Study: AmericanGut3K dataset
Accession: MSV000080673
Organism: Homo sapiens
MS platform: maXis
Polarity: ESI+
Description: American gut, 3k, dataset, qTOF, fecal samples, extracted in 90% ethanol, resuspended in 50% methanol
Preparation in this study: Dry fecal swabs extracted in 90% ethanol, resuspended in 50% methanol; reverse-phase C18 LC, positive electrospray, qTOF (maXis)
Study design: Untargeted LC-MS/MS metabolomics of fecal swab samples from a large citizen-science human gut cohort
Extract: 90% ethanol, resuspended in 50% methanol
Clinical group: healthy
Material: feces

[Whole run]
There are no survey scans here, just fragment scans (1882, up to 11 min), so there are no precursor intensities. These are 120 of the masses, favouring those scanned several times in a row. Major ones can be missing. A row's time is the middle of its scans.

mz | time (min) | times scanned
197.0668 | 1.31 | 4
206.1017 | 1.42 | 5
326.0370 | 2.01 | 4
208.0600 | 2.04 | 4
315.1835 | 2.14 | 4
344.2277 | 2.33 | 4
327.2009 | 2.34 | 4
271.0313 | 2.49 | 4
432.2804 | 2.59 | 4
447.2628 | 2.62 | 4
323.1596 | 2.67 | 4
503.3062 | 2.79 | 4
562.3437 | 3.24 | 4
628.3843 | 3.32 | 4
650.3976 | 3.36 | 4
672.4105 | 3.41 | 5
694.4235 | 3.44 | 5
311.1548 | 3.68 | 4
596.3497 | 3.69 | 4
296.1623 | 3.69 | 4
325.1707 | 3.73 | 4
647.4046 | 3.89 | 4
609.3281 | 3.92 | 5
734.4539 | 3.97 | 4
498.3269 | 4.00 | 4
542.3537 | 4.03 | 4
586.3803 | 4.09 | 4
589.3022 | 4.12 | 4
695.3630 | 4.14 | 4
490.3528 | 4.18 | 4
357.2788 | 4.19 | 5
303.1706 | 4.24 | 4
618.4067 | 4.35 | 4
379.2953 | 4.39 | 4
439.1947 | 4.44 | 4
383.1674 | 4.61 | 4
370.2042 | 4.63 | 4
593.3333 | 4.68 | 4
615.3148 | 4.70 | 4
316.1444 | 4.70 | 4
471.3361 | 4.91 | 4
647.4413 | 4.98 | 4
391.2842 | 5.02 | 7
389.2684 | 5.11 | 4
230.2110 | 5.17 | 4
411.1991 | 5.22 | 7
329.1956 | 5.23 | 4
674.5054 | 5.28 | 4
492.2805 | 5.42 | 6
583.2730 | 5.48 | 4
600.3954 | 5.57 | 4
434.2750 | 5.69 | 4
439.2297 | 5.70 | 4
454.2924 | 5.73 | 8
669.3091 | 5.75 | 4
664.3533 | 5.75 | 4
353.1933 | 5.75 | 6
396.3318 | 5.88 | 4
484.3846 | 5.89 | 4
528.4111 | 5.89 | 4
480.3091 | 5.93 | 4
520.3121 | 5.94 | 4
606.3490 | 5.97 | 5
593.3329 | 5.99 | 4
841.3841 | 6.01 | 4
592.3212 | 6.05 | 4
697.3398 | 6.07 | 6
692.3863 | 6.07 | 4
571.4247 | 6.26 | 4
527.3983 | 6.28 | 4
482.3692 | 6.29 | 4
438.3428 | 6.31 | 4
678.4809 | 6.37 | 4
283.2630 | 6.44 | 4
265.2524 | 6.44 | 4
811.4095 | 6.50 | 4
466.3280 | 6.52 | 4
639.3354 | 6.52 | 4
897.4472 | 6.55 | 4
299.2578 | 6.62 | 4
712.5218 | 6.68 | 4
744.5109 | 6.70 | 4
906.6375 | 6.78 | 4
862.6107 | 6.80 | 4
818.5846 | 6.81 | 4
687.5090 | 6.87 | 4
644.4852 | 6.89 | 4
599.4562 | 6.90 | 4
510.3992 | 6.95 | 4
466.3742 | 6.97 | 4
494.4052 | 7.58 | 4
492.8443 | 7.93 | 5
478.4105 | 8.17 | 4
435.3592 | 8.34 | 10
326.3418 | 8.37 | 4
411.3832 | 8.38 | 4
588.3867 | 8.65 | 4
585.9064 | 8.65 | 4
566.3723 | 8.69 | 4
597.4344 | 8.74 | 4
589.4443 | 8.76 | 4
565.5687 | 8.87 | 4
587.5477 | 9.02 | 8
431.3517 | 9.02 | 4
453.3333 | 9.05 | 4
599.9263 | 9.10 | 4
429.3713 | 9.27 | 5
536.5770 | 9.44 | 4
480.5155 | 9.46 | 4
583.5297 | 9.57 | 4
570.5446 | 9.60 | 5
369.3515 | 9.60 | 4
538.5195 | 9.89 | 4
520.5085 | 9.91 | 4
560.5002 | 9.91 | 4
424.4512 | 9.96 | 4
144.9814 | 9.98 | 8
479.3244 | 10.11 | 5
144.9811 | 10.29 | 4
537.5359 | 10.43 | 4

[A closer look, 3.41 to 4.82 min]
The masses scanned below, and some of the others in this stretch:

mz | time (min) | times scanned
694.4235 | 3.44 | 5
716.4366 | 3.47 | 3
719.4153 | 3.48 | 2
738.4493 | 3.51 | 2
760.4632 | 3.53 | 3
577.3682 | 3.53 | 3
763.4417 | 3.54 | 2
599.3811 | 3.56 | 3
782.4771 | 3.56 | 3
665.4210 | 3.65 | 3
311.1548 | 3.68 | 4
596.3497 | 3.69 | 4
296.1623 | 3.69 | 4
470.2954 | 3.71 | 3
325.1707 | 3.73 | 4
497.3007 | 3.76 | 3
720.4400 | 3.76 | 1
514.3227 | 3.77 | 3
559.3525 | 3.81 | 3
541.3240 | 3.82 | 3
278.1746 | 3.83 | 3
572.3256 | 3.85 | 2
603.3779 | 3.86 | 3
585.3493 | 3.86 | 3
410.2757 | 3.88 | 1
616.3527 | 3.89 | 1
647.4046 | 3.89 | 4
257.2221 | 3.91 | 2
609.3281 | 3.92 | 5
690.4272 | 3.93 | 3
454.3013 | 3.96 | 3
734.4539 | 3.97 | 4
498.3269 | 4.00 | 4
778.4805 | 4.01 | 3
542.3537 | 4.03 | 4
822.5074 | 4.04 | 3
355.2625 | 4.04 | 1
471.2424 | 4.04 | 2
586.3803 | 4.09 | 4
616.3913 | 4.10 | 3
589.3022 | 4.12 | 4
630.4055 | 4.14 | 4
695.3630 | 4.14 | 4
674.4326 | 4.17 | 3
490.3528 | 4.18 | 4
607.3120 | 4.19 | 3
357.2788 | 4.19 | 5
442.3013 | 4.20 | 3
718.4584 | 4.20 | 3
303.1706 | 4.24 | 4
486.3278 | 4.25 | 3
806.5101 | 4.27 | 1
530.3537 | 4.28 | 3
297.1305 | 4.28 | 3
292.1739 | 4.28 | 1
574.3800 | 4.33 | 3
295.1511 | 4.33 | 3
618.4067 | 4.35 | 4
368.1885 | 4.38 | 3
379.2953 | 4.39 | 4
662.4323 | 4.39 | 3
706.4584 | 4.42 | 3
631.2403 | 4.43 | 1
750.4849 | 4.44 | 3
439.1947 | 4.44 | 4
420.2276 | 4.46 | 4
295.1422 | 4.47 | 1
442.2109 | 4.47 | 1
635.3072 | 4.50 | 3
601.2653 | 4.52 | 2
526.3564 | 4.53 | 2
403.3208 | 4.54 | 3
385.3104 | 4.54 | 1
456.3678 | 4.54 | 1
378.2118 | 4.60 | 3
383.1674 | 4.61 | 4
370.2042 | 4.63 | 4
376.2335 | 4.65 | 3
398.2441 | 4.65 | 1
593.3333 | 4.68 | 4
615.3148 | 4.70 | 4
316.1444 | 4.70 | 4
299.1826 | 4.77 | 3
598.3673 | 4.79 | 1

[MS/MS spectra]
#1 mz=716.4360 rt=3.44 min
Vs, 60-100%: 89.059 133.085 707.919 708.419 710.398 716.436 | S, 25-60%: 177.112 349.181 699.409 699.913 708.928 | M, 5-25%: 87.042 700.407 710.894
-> Losses from the precursor: NH3 to 699.409. Small ions: 89.059 C4H9O2+. Possible markers: 89.059 (polyethylene glycol unit).

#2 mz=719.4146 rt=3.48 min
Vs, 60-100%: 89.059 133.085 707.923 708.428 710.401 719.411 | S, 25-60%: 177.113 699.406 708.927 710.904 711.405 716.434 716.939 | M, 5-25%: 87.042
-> Losses from the precursor: HF to 699.406. Small ions: 89.059 C4H9O2+. Possible markers: 89.059 (polyethylene glycol unit).

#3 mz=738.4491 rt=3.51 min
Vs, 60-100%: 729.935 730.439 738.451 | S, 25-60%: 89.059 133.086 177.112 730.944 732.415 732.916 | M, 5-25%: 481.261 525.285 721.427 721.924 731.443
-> Small ions: 89.059 C4H9O2+. Possible markers: 89.059 (polyethylene glycol unit).

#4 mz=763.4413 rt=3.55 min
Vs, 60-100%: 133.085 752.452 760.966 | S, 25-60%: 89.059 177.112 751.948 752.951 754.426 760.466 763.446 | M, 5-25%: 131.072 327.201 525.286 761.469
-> Small ions: 89.059 C4H9O2+. Possible markers: 89.059 (polyethylene glycol unit).

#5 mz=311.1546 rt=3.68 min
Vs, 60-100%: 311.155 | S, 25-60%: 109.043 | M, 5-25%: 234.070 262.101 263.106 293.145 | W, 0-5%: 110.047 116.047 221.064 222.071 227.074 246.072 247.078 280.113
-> N-desmethyl-citalopram, CNCCCC1(c2ccc(F)cc2)OCc2cc(C#N)ccc21; C19H19FN2O, [M+H]+. No standard was run. Class: Benzene and substituted derivatives.
Candidates for C19H19FN2O [M+H]+, with the chance of each:
N-desmethyl-citalopram, CNCCCC1(c2ccc(F)cc2)OCc2cc(C#N)ccc21 (0.90)
not listed (0.10)
Peaks:
221.064 C15H8FN+•
222.071 C15H9FN+ (loss of C4H11NO)
234.070 C16H9FN+
247.078 C17H10FN+•
262.101 C18H13FN+
280.113 C18H15FNO+ (loss of CH5N)
293.145 C19H18FN2+ (loss of H2O)

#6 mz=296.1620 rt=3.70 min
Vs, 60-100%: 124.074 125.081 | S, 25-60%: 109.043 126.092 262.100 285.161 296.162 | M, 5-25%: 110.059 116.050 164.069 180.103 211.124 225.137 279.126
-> Small ions: 126.092 C7H12NO+, 125.081 C5H9N4+, 116.050 C8H6N+.

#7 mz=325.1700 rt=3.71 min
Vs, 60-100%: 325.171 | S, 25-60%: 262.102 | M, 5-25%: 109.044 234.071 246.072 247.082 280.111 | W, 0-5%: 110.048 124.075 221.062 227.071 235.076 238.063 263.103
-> [M+H]+ of C20H21FN2O; best candidate, uncertain: Citalopram, CN(C)CCCC1(c2ccc(F)cc2)OCc2cc(C#N)ccc21. This scan alone may not settle the call.
Candidates for C20H21FN2O [M+H]+, with the chance of each:
Citalopram, CN(C)CCCC1(c2ccc(F)cc2)OCc2cc(C#N)ccc21 (0.56)
not listed (0.44)
Peaks:
109.044 C7H6F+
124.075 C7H10NO+
221.062 C15H8FN+•
262.102 C18H13FN+
280.111 C18H15FNO+ (loss of C2H7N)
325.171 precursor

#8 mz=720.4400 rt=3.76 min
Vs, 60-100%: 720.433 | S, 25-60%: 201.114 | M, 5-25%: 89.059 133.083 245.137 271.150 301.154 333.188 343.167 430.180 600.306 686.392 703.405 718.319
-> Small ions: 89.059 C4H9O2+. Possible markers: 89.059 (polyethylene glycol unit).

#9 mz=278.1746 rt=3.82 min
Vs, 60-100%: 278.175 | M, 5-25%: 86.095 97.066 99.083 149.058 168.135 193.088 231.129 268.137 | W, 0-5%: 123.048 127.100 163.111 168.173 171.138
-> Ion C16H24NO3+, likely [M+H]+ of C16H23NO3; structure open.

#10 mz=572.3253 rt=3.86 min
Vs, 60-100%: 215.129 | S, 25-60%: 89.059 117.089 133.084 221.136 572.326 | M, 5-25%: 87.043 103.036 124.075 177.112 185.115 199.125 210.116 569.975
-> Small ions: 89.059 C4H9O2+, 87.043 C4H7O2+. Possible markers: 89.059 (polyethylene glycol unit).

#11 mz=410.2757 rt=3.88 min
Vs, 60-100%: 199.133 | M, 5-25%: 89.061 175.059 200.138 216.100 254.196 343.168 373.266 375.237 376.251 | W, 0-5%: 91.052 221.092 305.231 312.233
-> Losses from the precursor: H2O + NH3 to 375.237.

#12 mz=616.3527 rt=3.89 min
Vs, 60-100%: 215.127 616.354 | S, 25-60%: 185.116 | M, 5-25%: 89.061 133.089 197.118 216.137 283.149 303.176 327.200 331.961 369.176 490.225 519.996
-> Small ions: 89.061 C4H9O2+.

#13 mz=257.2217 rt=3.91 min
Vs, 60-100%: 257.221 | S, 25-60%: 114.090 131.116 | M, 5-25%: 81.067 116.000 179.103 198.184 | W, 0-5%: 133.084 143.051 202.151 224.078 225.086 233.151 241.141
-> Tentative composition C14H29N2O2+. This scan alone may not settle the call.
Peaks:
114.090 C6H12NO+
198.184 C12H24NO+ (loss of C2H5NO)
257.221 precursor

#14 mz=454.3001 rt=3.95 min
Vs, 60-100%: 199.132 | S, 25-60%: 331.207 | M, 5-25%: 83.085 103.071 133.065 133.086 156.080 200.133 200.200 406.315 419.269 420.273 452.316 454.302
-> Small ions: 156.080 C11H10N+, 83.085 C6H11+. Ranked ion formulas (unconfirmed): C21H44NO9+, score 0.18.

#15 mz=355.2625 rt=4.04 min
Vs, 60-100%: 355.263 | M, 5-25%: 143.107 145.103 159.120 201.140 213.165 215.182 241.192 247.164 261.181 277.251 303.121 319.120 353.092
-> Tentative composition C24H35O2+.

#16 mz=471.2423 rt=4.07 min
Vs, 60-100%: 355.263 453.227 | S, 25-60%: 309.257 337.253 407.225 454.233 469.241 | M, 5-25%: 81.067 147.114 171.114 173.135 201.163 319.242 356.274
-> Tentative composition C24H39O7S+. Some main peaks are unassigned, so the spectrum may be mixed.

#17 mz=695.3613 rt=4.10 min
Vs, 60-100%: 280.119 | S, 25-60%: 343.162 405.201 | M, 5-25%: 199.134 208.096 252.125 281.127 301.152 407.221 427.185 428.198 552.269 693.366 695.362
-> Tentative composition C31H60KO14+. Another ion of the same compound would help confirm this. Some main peaks are unassigned, so the spectrum may be mixed.

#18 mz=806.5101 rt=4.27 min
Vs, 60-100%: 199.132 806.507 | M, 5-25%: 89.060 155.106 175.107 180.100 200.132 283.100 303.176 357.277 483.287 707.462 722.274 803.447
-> Small ions: 89.060 C4H9O2+.

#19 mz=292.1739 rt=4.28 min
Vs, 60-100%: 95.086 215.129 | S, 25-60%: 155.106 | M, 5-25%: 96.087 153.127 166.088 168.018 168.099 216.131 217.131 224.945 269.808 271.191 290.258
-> Tentative composition C13H26NO6+. Another ion of the same compound would help confirm this.
Peaks:
95.086 C7H11+
153.127 C10H17O+
155.106 C9H15O2+

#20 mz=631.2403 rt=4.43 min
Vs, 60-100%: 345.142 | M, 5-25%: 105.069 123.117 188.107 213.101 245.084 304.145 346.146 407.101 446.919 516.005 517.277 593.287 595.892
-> Small ions: 123.117 C9H15+.

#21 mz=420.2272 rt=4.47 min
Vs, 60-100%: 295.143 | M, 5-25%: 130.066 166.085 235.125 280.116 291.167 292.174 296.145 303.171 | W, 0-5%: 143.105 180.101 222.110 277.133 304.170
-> Tentative composition C25H30N3O3+.
Peaks:
130.066 C9H8N+
180.101 C10H14NO2+
295.143 C18H19N2O2+
303.171 C17H23N2O3+

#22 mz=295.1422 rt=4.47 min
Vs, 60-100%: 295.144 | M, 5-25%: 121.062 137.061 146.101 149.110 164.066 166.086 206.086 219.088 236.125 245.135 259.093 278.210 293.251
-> Tentative composition C18H19N2O2+. This scan alone may not settle the call.

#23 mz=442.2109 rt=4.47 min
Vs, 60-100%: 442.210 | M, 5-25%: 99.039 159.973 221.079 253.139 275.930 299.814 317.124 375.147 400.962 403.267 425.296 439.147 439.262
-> Tentative composition C25H29N3NaO3+. Another ion of the same compound would help confirm this.

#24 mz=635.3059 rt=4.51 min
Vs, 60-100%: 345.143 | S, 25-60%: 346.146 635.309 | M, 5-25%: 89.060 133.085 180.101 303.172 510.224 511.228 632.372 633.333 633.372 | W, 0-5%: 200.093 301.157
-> Ion C34H43N4O8+, likely [M+H]+ of C34H42N4O8; structure open. Class: Tetrapyrroles and derivatives. This scan alone may not settle the call.
Peaks:
180.101 C10H14NO2+
200.093 C9H14NO4+
301.157 C22H21O+
303.172 C20H21N3+•
345.143 C18H21N2O5+
635.309 precursor

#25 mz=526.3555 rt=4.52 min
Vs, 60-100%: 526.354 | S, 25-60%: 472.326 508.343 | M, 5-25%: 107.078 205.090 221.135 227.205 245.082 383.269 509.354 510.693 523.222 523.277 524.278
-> Tentative composition C29H52NO5S+. This scan alone may not settle the call.

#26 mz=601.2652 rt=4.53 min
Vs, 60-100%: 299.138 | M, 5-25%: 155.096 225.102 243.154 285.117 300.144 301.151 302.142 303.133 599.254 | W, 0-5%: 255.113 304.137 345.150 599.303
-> Tentative composition C33H37N4O7+.
Peaks:
225.102 C14H13N2O+
255.113 C15H15N2O2+
299.138 C17H19N2O3+
300.144 C14H22NO6+
301.151 C12H21N4O5+
303.133 C16H19N2O4+
345.150 C23H21O3+

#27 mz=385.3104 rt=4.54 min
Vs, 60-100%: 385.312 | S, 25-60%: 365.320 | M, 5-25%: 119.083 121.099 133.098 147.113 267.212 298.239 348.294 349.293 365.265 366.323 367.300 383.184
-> Tentative composition C26H41O2+. This scan alone may not settle the call.

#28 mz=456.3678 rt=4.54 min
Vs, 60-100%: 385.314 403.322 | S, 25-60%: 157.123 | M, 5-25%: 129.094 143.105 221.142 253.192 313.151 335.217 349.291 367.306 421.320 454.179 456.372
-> Ion C26H50NO5+, likely [M+NH4]+ of C26H46O5; structure open. Some main peaks are unassigned, so the spectrum may be mixed.

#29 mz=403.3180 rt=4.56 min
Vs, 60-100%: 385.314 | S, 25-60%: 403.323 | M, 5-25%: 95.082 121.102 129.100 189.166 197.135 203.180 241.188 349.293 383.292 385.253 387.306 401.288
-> The ion is C26H43O3+. This scan alone may not settle the call. Some main peaks are unassigned, so the spectrum may be mixed.

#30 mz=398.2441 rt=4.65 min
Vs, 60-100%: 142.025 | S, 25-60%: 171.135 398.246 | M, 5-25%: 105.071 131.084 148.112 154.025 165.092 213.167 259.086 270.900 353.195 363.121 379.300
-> Small ions: 165.092 C10H13O2+, 148.112 C10H14N+.

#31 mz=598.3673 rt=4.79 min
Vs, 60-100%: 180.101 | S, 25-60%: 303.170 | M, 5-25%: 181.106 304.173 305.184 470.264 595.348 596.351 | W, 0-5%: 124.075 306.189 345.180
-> [M+H]+ of C33H48N4O6; best candidate, uncertain: Stercobilinogen, CCC1C(=O)NC(Cc2[nH]c(Cc3[nH]c(CC4NC(=O)C(C)C4CC)c(C)c3CCC(=O)O)c(CCC(=O)O)c2C)C1C. The selected precursor is its M+1 isotope peak.

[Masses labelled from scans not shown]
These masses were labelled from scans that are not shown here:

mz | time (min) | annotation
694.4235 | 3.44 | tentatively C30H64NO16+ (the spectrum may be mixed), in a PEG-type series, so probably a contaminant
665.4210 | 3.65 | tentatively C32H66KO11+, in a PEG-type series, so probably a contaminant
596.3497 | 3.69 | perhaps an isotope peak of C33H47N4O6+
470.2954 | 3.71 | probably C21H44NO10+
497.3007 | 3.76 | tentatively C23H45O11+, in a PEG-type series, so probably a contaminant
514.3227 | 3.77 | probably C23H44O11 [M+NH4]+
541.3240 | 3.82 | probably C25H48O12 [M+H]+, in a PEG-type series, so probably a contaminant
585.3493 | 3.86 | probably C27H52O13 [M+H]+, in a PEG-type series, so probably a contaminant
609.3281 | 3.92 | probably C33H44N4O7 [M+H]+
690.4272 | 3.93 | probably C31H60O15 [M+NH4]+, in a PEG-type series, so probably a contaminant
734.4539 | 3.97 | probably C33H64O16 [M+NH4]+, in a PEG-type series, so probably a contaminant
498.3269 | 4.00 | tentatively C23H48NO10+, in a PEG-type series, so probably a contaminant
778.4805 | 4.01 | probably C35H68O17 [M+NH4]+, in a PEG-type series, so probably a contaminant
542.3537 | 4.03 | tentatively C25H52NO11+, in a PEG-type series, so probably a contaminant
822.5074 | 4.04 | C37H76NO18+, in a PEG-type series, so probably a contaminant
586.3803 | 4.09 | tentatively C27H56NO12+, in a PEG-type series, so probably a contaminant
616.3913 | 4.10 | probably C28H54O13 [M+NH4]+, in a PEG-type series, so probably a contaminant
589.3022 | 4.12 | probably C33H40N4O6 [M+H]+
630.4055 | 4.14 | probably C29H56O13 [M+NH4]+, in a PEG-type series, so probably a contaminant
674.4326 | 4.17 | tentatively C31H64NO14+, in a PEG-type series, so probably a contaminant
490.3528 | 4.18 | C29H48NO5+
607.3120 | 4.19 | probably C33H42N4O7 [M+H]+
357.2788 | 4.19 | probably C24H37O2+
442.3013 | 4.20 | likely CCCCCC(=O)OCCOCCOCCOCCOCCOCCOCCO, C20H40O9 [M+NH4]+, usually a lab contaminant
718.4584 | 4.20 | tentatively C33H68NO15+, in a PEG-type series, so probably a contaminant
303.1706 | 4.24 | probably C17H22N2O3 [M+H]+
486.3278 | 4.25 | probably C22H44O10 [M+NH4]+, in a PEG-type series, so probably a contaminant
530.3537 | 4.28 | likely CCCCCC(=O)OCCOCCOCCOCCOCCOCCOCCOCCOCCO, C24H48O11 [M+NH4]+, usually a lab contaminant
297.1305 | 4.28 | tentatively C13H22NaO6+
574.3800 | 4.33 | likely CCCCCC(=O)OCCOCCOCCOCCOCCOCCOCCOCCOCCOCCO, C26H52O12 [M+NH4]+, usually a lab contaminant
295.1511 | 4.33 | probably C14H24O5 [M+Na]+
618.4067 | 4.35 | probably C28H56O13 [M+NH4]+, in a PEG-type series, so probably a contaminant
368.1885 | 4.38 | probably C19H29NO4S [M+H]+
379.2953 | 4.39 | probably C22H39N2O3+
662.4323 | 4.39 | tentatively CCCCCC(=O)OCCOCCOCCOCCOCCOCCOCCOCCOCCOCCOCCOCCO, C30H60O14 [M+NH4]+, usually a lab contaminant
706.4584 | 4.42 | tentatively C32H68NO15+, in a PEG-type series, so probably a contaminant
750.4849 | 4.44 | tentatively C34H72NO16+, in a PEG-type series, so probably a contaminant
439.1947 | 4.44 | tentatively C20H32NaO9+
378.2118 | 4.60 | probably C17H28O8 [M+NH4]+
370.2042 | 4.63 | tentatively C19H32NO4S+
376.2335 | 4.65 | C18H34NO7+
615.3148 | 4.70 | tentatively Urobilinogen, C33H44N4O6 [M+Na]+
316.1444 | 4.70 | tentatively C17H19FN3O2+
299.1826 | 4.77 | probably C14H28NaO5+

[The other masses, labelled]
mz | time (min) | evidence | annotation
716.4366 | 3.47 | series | likely a PEG-type polymer or detergent, in a series 44.026 Da apart in neutral mass
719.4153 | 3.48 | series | likely a PEG-type polymer or detergent, in a series 44.026 Da apart in neutral mass
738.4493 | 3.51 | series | likely a PEG-type polymer or detergent, in a series 44.026 Da apart in neutral mass
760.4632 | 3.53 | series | likely a PEG-type polymer or detergent, in a series 44.026 Da apart in neutral mass
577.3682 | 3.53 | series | likely a PEG-type polymer or detergent, in a series 44.026 Da apart in neutral mass
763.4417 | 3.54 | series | likely a PEG-type polymer or detergent, in a series 44.026 Da apart in neutral mass
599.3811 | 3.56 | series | likely a PEG-type polymer or detergent, in a series 44.026 Da apart in neutral mass
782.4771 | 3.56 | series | likely a PEG-type polymer or detergent, in a series 44.026 Da apart in neutral mass
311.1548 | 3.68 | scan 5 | N-desmethyl-citalopram, C19H19FN2O [M+H]+
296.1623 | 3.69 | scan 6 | unknown
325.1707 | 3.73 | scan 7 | tentatively Citalopram, C20H21FN2O [M+H]+
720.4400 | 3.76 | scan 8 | unknown
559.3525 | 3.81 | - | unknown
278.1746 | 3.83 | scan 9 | probably C16H23NO3 [M+H]+
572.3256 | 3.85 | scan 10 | unknown
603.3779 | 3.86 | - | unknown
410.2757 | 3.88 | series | likely a PEG-type polymer or detergent, in a series 44.026 Da apart in neutral mass
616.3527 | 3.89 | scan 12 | unknown
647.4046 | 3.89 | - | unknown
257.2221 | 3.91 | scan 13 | tentatively C14H29N2O2+
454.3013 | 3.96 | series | likely a PEG-type polymer or detergent, in a series 44.026 Da apart in neutral mass
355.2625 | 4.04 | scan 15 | tentatively C24H35O2+
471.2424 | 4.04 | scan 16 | tentatively C24H39O7S+ (the spectrum may be mixed)
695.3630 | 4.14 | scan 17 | tentatively C31H60KO14+ (the spectrum may be mixed)
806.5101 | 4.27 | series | likely a PEG-type polymer or detergent, in a series 44.026 Da apart in neutral mass
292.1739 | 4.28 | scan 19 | tentatively C13H26NO6+
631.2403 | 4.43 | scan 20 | unknown
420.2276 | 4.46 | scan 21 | tentatively C25H30N3O3+
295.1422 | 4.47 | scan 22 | tentatively C18H19N2O2+
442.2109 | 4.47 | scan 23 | tentatively C25H29N3NaO3+
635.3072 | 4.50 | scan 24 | probably C34H42N4O8 [M+H]+
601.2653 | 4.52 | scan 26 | tentatively C33H37N4O7+
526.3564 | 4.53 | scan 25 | tentatively C29H52NO5S+
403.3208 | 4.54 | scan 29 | probably C26H43O3+ (the spectrum may be mixed)
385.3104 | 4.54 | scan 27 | tentatively C26H41O2+
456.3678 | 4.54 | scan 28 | probably C26H46O5 [M+NH4]+ (the spectrum may be mixed)
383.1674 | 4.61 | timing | probably [M+Na]+ of the molecule that gives 378.2118 (C17H28O8)
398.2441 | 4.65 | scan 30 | unknown
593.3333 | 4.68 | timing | probably [M+H]+ of the molecule that gives 615.3148 (tentatively Urobilinogen)
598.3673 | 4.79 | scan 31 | perhaps an isotope peak of C33H49N4O6+

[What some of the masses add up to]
- At 4.60 min, 2 masses probably come from one molecule, C17H28O8: 378.2118 [M+NH4]+ and 383.1674 [M+Na]+.
- At 4.70 min, 2 masses probably come from one molecule, tentatively Urobilinogen (C33H44N4O6): 615.3148 [M+Na]+ and 593.3333 [M+H]+.